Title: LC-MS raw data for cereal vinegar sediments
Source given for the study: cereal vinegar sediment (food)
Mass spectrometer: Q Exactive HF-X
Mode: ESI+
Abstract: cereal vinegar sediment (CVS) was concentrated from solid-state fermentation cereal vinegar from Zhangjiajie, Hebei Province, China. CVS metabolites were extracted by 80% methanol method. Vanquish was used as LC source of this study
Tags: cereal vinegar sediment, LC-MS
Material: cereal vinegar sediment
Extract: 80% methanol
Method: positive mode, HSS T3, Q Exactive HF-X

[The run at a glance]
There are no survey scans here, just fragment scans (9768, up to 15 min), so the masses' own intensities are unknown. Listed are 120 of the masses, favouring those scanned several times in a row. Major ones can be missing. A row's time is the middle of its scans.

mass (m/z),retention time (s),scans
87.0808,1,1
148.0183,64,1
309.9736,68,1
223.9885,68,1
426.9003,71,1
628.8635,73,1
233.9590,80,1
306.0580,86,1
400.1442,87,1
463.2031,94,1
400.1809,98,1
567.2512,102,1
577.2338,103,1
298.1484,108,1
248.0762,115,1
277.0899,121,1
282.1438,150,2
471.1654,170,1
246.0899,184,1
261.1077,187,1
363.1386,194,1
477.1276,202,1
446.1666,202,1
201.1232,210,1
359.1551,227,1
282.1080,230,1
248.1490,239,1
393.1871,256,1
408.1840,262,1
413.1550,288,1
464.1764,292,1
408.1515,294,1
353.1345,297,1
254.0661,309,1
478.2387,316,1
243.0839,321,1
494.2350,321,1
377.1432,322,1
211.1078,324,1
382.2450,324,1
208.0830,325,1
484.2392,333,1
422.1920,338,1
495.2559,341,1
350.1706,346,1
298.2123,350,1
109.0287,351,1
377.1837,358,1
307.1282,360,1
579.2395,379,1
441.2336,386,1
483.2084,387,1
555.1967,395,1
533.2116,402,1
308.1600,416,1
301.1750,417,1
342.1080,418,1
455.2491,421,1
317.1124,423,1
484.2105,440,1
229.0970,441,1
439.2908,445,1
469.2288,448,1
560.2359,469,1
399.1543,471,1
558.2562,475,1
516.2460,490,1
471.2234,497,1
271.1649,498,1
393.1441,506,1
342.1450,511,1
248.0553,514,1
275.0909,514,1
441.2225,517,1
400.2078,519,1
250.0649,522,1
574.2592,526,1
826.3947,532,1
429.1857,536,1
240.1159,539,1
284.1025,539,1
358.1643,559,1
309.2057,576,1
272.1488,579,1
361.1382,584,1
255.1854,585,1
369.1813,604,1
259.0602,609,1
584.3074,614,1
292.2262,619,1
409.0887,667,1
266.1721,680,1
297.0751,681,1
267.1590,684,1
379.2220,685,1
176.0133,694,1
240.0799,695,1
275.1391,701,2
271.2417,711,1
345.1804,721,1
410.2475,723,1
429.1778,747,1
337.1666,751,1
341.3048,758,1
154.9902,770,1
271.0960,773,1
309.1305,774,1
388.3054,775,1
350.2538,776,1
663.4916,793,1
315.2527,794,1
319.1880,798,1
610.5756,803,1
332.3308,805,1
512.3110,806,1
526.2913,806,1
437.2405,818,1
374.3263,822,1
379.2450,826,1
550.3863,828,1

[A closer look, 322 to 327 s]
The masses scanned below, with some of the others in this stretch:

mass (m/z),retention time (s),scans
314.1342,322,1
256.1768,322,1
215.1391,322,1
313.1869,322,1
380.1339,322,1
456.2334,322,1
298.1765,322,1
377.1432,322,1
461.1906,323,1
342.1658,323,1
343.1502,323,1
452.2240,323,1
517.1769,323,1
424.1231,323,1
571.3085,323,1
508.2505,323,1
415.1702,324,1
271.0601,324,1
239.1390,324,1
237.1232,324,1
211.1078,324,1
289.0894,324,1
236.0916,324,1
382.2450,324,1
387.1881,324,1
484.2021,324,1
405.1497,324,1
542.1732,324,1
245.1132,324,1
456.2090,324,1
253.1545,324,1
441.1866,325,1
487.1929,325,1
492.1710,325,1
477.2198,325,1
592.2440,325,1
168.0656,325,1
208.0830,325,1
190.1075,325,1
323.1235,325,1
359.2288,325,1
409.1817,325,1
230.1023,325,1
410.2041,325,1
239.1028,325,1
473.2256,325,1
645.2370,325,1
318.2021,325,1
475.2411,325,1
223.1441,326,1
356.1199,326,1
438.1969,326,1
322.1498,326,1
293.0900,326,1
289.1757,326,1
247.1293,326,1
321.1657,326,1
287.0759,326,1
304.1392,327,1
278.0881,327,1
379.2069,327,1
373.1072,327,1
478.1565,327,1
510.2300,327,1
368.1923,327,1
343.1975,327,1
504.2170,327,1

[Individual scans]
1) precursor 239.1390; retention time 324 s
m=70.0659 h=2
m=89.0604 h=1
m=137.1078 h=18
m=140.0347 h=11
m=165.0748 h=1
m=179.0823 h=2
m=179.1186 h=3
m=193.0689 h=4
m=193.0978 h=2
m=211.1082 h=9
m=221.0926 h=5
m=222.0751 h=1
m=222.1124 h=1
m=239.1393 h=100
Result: Ion formula C12H19N2O3+; adduct and structure open. A better scan would help confirm this. (p = 0.94).
Candidates for C12H18N2O3 [M+H]+, with the chance of each:
- NCCCNC(Cc1ccc(O)cc1)C(=O)O (0.12)
- none of these (0.88)
Peaks:
- 239.1393 precursor
- 211.1082 C10H15N2O3+ loss of C2H4
- 193.0978 C10H13N2O2+ loss of C2H6O
- 179.1186 C10H15N2O+ loss of C2H4O2
- 179.0823 C9H11N2O2+ loss of C3H8O
- 140.0347 C6H6NO3+ loss of C6H13N
- 137.1078 C8H13N2+
- 70.0659 C4H8N+

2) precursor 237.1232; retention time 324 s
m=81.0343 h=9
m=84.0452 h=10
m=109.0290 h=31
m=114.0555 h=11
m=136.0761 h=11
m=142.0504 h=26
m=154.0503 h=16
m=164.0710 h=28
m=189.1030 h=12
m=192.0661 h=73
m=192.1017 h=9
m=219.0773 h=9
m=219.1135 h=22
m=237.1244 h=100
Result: Ion formula C12H17N2O3+; adduct and structure open. (p = 1.00).
Peaks:
- 237.1244 precursor
- 219.1135 C12H15N2O2+ loss of H2O
- 192.0661 C10H10NO3+ loss of C2H7N
- 189.1030 C11H13N2O+ loss of CH4O2
- 164.0710 C9H10NO2+ loss of C3H7NO
- 154.0503 C7H8NO3+ loss of C5H9N
- 142.0504 C6H8NO3+ loss of C6H9N
- 136.0761 C8H10NO+
- 114.0555 C5H8NO2+
- 109.0290 C6H5O2+
- 84.0452 C4H6NO+
- 81.0343 C5H5O+

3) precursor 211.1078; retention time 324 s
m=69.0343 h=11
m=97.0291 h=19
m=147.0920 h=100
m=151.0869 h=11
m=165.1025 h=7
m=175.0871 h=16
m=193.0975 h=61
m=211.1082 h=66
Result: Ion formula C10H15N2O3+; adduct and structure open. (p = 1.00).
Peaks:
- 211.1082 precursor
- 193.0975 C10H13N2O2+ loss of H2O
- 175.0871 C10H11N2O+ loss of 2 H2O
- 165.1025 C9H13N2O+ loss of CH2O2
- 151.0869 C8H11N2O+ loss of C2H4O2
- 147.0920 C9H11N2+ loss of CH2O2 + H2O
- 97.0291 C5H5O2+
- 69.0343 C4H5O+

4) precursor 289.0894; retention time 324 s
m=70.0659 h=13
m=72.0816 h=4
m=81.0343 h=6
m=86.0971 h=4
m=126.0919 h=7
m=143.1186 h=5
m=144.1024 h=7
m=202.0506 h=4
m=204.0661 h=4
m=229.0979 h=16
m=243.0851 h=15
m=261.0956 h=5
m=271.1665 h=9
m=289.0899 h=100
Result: Mass differences fit CO to 261.0956, CH2O2 to 243.0851. Low-mass fragments fit 126.0919 C7H12NO+, 86.0971 C5H12N+, 81.0343 C5H5O+, 72.0816 C4H10N+, 70.0659 C4H8N+.

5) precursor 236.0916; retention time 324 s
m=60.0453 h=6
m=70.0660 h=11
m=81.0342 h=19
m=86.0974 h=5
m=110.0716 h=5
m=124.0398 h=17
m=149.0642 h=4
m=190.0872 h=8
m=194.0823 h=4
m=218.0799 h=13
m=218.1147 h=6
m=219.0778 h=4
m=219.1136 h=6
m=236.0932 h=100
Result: Ion formula C12H14NO4+; adduct and structure open. (p = 0.97).
Peaks:
- 236.0932 precursor
- 194.0823 C10H12NO3+ loss of C2H2O
- 190.0872 C11H12NO2+ loss of CH2O2
- 124.0398 C6H6NO2+
- 81.0342 C5H5O+
- 70.0660 C4H8N+
- 60.0453 C2H6NO+

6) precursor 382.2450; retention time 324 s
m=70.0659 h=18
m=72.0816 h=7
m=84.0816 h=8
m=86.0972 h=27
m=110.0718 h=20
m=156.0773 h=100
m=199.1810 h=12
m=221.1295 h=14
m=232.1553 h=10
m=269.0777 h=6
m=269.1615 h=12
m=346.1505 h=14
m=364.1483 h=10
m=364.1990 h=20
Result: Likely formula C18H31N5O4 ([M+H]+, ion C18H32N5O4+). (p = 0.96). Likely class: Polypeptides.
Peaks:
- 269.1615 C12H21N4O3+
- 232.1553 C11H22NO4+
- 221.1295 C12H17N2O2+
- 199.1810 C11H23N2O+
- 156.0773 C6H10N3O2+
- 110.0718 C5H8N3+
- 86.0972 C5H12N+
- 84.0816 C5H10N+
- 72.0816 C4H10N+
- 70.0659 C4H8N+

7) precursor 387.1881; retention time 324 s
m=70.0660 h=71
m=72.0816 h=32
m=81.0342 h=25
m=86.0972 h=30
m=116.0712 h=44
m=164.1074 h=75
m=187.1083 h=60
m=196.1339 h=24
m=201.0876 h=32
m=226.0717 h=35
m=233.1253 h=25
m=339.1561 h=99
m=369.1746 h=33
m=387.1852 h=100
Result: Low-mass fragments fit 164.1074 C10H14NO+, 116.0712 C5H10NO2+, 86.0972 C5H12N+, 81.0342 C5H5O+.

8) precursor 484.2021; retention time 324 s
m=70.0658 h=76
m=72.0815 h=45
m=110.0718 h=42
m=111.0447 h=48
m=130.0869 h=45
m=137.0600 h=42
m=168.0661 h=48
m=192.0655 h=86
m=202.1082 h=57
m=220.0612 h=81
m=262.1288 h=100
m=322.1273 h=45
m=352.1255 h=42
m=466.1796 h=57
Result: Tentative composition C19H34NO13+. (p = 0.72).
Peaks:
- 352.1255 C13H22NO10+
- 262.1288 C11H20NO6+
- 220.0612 C11H10NO4+
- 202.1082 C9H16NO4+
- 192.0655 C10H10NO3+
- 168.0661 C8H10NO3+
- 137.0600 C8H9O2+
- 130.0869 C6H12NO2+
- 111.0447 C6H7O2+
- 72.0815 C4H10N+
- 70.0658 C4H8N+

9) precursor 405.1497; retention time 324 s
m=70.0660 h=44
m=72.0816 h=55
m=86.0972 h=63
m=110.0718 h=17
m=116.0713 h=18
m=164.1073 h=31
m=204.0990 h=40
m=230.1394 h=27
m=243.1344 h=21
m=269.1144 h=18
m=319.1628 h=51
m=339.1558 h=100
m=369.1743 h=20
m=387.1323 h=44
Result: Mass differences fit HCl to 369.1743. Low-mass fragments fit 164.1073 C10H14NO+, 116.0713 C5H10NO2+, 110.0718 C5H8N3+, 86.0972 C5H12N+, 72.0816 C4H10N+.

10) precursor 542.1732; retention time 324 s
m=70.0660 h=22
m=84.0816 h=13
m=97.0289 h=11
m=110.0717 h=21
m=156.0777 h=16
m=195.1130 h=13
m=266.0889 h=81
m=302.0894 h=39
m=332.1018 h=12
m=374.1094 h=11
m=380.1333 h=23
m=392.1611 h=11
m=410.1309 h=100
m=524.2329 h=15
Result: Low-mass fragments fit 156.0777 C6H10N3O2+, 110.0717 C5H8N3+, 97.0289 C5H5O2+, 84.0816 C5H10N+.

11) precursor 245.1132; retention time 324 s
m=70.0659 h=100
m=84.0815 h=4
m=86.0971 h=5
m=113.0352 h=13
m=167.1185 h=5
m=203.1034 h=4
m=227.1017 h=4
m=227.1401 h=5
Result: Ion formula C10H17N2O5+; adduct and structure open. (p = 1.00). Likely class: Carboxylic acids and derivatives. May be an in-source fragment.
Peaks:
- 203.1034 C8H15N2O4+ loss of C2H2O
- 167.1185 C9H15N2O+ loss of CH2O4
- 113.0352 C4H5N2O2+
- 86.0971 C5H12N+
- 84.0815 C5H10N+
- 70.0659 C4H8N+

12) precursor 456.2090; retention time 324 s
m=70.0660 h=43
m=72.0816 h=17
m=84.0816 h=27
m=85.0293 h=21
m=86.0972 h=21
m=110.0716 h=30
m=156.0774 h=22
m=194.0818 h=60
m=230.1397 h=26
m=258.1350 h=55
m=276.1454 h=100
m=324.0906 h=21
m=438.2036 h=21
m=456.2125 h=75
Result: Low-mass fragments fit 156.0774 C6H10N3O2+, 110.0716 C5H8N3+, 86.0972 C5H12N+, 84.0816 C5H10N+, 72.0816 C4H10N+.

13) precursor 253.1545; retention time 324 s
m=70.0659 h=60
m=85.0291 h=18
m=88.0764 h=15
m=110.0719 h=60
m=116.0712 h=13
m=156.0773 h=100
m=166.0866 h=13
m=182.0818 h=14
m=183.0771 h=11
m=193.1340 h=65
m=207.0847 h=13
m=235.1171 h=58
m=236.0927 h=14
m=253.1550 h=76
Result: Tentative composition C13H21N2O3+. (p = 0.57).
Peaks:
- 253.1550 precursor
- 193.1340 C11H17N2O+ loss of C2H4O2
- 183.0771 C8H11N2O3+ loss of C5H10
- 182.0818 C9H12NO3+ loss of C4H9N
- 166.0866 C9H12NO2+ loss of C4H9NO
- 116.0712 C5H10NO2+
- 88.0764 C4H10NO+
- 85.0291 C4H5O2+
- 70.0659 C4H8N+

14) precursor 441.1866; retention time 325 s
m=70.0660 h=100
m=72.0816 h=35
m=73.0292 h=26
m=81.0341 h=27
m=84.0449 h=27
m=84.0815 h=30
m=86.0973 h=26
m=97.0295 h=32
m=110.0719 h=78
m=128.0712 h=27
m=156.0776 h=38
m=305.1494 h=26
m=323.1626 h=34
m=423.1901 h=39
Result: Low-mass fragments fit 156.0776 C6H10N3O2+, 128.0712 C6H10NO2+, 110.0719 C5H8N3+, 86.0973 C5H12N+, 84.0815 C5H10N+, 84.0449 C4H6NO+, 81.0341 C5H5O+, 73.0292 C3H5O2+, 72.0816 C4H10N+.

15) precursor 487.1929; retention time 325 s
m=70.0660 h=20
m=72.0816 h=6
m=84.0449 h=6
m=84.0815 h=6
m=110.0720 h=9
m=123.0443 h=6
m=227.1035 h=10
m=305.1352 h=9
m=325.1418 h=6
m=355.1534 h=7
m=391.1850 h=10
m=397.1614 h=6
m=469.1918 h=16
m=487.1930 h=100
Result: Mass differences fit C5H8O4 to 355.1534, C6H10O5 to 325.1418. Low-mass fragments fit 123.0443 C7H7O2+, 110.0720 C5H8N3+, 84.0815 C5H10N+, 84.0449 C4H6NO+, 72.0816 C4H10N+.

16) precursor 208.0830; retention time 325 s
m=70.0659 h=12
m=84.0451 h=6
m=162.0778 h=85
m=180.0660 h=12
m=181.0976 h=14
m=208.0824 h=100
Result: Candidate ion formulas, none certain: C8H10N5O2+ 0.88. Top candidate: [M+H]+ of C8H9N5O2. Assuming C8H10N5O2+: assigned product ions: 162.0778 C7H8N5+, 84.0451 C4H6NO+, 70.0659 C4H8N+. Mass differences fit CH2O2 to 162.0778.

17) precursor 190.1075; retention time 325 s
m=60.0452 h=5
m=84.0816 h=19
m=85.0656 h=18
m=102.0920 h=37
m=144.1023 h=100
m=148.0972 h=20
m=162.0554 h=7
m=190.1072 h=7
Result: Ion formula C8H16NO4+; adduct and structure open. (p = 1.00).
Peaks:
- 190.1072 precursor
- 148.0972 C6H14NO3+ loss of C2H2O
- 144.1023 C7H14NO2+ loss of CH2O2
- 102.0920 C5H12NO+ loss of C3H4O3
- 85.0656 C5H9O+
- 84.0816 C5H10N+
- 60.0452 C2H6NO+

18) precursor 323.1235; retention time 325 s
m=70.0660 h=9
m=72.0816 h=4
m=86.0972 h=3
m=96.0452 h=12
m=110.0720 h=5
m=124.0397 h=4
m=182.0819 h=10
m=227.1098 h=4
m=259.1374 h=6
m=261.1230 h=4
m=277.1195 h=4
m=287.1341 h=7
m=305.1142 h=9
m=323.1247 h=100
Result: Likely formula C15H18N2O6 ([M+H]+, ion C15H19N2O6+). (p = 0.79).
Candidates for C15H18N2O6 [M+H]+, with the chance of each:
- CC(C)(OCCN1C(=O)C=CC1=O)OCCN1C(=O)C=CC1=O (0.13)
- CC(COCCN1C(=O)C=CC1=O)OCCN1C(=O)C=CC1=O (0.05)
- none of these (0.82)
Peaks:
- 323.1247 precursor
- 305.1142 C15H17N2O5+ loss of H2O
- 277.1195 C14H17N2O4+ loss of CH2O2
- 182.0819 C9H12NO3+
- 124.0397 C6H6NO2+
- 96.0452 C5H6NO+
- 86.0972 C5H12N+
- 72.0816 C4H10N+
- 70.0660 C4H8N+

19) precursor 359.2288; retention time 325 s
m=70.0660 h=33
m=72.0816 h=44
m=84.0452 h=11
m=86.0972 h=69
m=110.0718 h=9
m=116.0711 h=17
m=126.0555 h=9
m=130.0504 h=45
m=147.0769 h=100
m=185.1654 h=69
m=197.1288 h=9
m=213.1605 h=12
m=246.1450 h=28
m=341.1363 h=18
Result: [M+H]+ of C16H30N4O5; a weak lead is Leu-Val-Gln, CC(C)CC(N)C(=O)NC(C(=O)NC(CCC(N)=O)C(=O)O)C(C)C or something close to it. (p = 0.51).
Peaks:
- 246.1450 C10H20N3O4+
- 213.1605 C11H21N2O2+
- 197.1288 C10H17N2O2+
- 185.1654 C10H21N2O+
- 147.0769 C5H11N2O3+
- 130.0504 C5H8NO3+
- 126.0555 C6H8NO2+
- 116.0711 C5H10NO2+
- 110.0718 C5H8N3+
- 86.0972 C5H12N+
- 84.0452 C4H6NO+
- 72.0816 C4H10N+
- 70.0660 C4H8N+

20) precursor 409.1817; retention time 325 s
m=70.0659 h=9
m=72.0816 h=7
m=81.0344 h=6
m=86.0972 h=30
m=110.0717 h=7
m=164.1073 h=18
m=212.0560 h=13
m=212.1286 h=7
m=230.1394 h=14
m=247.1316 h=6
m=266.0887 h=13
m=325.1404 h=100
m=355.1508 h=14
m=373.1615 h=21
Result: Likely formula C16H28N2O10 ([M+H]+, ion C16H29N2O10+). (p = 0.96). Likely class: Carboxylic acids and derivatives.
Peaks:
- 373.1615 C16H25N2O8+ loss of 2 H2O
- 355.1508 C16H23N2O7+ loss of 3 H2O
- 325.1404 C15H21N2O6+
- 266.0887 C9H16NO8+
- 230.1394 C11H20NO4+
- 212.1286 C11H18NO3+
- 212.0560 C9H10NO5+
- 164.1073 C10H14NO+
- 86.0972 C5H12N+
- 81.0344 C5H5O+
- 72.0816 C4H10N+
- 70.0659 C4H8N+

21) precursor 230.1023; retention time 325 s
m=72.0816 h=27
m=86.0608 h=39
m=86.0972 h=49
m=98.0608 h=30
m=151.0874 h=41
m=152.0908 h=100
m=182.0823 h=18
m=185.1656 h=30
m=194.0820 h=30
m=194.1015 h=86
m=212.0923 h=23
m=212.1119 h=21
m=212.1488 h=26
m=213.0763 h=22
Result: Ion formula C10H16NO5+; adduct and structure open. A better scan would help confirm this.

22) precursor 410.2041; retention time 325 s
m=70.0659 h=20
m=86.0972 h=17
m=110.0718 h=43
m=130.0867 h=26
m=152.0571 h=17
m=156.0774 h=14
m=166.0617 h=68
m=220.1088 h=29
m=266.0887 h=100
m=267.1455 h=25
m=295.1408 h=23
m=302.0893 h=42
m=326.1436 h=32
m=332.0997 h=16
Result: Low-mass fragments fit 156.0774 C6H10N3O2+, 130.0867 C6H12NO2+, 110.0718 C5H8N3+, 86.0972 C5H12N+, 70.0659 C4H8N+.

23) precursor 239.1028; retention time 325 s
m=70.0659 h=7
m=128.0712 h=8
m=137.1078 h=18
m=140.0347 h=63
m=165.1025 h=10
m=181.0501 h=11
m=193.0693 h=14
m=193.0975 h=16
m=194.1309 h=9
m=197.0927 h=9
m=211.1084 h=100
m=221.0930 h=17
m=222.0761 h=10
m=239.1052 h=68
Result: Ion formula C11H15N2O4+; adduct and structure open. (p = 1.00). Likely class: Carboxylic acids and derivatives.
Peaks:
- 239.1052 precursor
- 222.0761 C11H12NO4+ loss of NH3
- 221.0930 C11H13N2O3+ loss of H2O
- 211.1084 C10H15N2O3+ loss of CO
- 197.0927 C9H13N2O3+ loss of C2H2O
- 193.0975 C10H13N2O2+ loss of CH2O2
- 181.0501 C9H9O4+ loss of C2H6N2
- 165.1025 C9H13N2O+ loss of C2H2O3
- 140.0347 C6H6NO3+ loss of C5H9NO
- 137.1078 C8H13N2+
- 128.0712 C6H10NO2+
- 70.0659 C4H8N+

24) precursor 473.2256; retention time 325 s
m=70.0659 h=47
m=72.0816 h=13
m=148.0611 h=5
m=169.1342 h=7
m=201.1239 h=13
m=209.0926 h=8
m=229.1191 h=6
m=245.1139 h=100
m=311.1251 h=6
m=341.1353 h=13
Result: Candidate ion formulas, none certain: C23H34N2NaO7+ 0.15. Low-mass fragments fit 169.1342 C9H17N2O+, 72.0816 C4H10N+, 70.0659 C4H8N+.

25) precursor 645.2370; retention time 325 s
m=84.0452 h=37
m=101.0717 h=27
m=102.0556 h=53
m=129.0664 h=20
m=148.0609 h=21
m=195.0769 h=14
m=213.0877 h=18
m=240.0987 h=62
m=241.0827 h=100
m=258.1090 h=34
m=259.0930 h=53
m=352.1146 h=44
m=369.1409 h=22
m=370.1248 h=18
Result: Likely formula C25H36N6O14 ([M+H]+, ion C25H37N6O14+). (p = 0.85).
Peaks:
- 370.1248 C13H18N6O7+•
- 352.1146 C15H18N3O7+
- 259.0930 C10H15N2O6+
- 258.1090 C10H16N3O5+
- 241.0827 C10H13N2O5+
- 240.0987 C10H14N3O4+
- 213.0877 C9H13N2O4+
- 195.0769 C9H11N2O3+
- 148.0609 C5H10NO4+
- 129.0664 C5H9N2O2+
- 102.0556 C4H8NO2+
- 101.0717 C4H9N2O+
- 84.0452 C4H6NO+

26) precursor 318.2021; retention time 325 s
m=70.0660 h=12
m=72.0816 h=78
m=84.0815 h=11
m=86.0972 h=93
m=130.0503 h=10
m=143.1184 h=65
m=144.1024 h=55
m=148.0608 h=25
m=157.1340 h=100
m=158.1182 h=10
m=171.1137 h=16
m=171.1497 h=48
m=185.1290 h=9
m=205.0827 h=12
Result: Likely formula C14H27N3O5 ([M+H]+, ion C14H28N3O5+). (p = 0.94).
Peaks:
- 205.0827 C7H13N2O5+
- 185.1290 C9H17N2O2+
- 171.1497 C9H19N2O+
- 171.1137 C8H15N2O2+
- 158.1182 C8H16NO2+
- 157.1340 C8H17N2O+
- 148.0608 C5H10NO4+
- 144.1024 C7H14NO2+
- 143.1184 C7H15N2O+
- 130.0503 C5H8NO3+
- 86.0972 C5H12N+
- 84.0815 C5H10N+
- 72.0816 C4H10N+
- 70.0660 C4H8N+

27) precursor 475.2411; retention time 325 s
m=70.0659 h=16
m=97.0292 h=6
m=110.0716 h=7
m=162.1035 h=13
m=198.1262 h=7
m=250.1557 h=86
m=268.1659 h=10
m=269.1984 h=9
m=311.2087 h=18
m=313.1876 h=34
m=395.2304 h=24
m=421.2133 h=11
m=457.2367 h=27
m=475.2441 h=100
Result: Low-mass fragments fit 162.1035 C9H12N3+, 110.0716 C5H8N3+, 97.0292 C5H5O2+, 70.0659 C4H8N+.

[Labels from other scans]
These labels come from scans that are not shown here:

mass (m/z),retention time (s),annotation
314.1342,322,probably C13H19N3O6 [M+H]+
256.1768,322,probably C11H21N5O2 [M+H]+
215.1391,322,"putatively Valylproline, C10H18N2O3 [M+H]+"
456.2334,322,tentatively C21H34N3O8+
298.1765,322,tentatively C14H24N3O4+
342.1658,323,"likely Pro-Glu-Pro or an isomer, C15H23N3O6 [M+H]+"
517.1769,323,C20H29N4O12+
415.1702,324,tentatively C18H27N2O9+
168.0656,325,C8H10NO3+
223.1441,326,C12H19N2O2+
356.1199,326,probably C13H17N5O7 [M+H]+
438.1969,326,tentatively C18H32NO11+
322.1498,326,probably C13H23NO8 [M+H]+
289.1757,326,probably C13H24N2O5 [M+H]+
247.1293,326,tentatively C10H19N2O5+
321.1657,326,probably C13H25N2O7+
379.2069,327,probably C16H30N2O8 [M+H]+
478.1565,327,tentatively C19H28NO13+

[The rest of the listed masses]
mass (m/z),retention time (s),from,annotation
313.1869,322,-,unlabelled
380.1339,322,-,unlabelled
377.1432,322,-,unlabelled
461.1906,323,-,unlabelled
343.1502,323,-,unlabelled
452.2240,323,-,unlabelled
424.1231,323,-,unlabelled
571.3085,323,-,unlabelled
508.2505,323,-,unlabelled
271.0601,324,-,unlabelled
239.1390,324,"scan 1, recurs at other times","probably C12H19N2O3+ (perhaps background, or a peak's tail)"
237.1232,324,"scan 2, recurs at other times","C12H17N2O3+ (perhaps background, or a peak's tail)"
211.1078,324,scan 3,C10H15N2O3+
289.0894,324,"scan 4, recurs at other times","unlabelled (perhaps background, or a peak's tail)"
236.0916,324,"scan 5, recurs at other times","C12H14NO4+ (perhaps background, or a peak's tail)"
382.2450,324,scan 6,probably C18H31N5O4 [M+H]+
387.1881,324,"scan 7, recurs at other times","unlabelled (perhaps background, or a peak's tail)"
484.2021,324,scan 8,tentatively C19H34NO13+
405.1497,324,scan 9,unlabelled
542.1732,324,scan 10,unlabelled
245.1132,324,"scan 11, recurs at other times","C10H17N2O5+ (perhaps background, or a peak's tail)"
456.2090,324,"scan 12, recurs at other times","unlabelled (perhaps background, or a peak's tail)"
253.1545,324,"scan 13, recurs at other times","tentatively C13H21N2O3+ (perhaps background, or a peak's tail)"
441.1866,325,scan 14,unlabelled
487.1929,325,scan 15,unlabelled
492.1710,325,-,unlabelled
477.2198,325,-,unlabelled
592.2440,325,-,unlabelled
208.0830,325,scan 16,unlabelled
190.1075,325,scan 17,C8H16NO4+
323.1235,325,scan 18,probably C15H18N2O6 [M+H]+
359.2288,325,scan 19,"tentatively Leu-Val-Gln or an isomer, C16H30N4O5 [M+H]+"
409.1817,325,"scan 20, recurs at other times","probably C16H28N2O10 [M+H]+ (perhaps background, or a peak's tail)"
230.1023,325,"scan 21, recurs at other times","probably C10H16NO5+ (perhaps background, or a peak's tail)"
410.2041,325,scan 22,unlabelled
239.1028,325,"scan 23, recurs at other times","C11H15N2O4+ (perhaps background, or a peak's tail)"
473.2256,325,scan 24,unlabelled
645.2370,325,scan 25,probably C25H36N6O14 [M+H]+
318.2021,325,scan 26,probably C14H27N3O5 [M+H]+
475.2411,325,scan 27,unlabelled
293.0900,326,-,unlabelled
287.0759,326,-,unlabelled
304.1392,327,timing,probably [M+H-H2O]+ of the molecule that gives 322.1498 (C13H23NO8)
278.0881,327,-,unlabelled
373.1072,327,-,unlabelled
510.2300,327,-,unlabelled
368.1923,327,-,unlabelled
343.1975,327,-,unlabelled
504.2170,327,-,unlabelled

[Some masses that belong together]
- At 326 s, 2 masses probably come from one molecule, C13H23NO8: 322.1498 [M+H]+ and 304.1392 [M+H-H2O]+.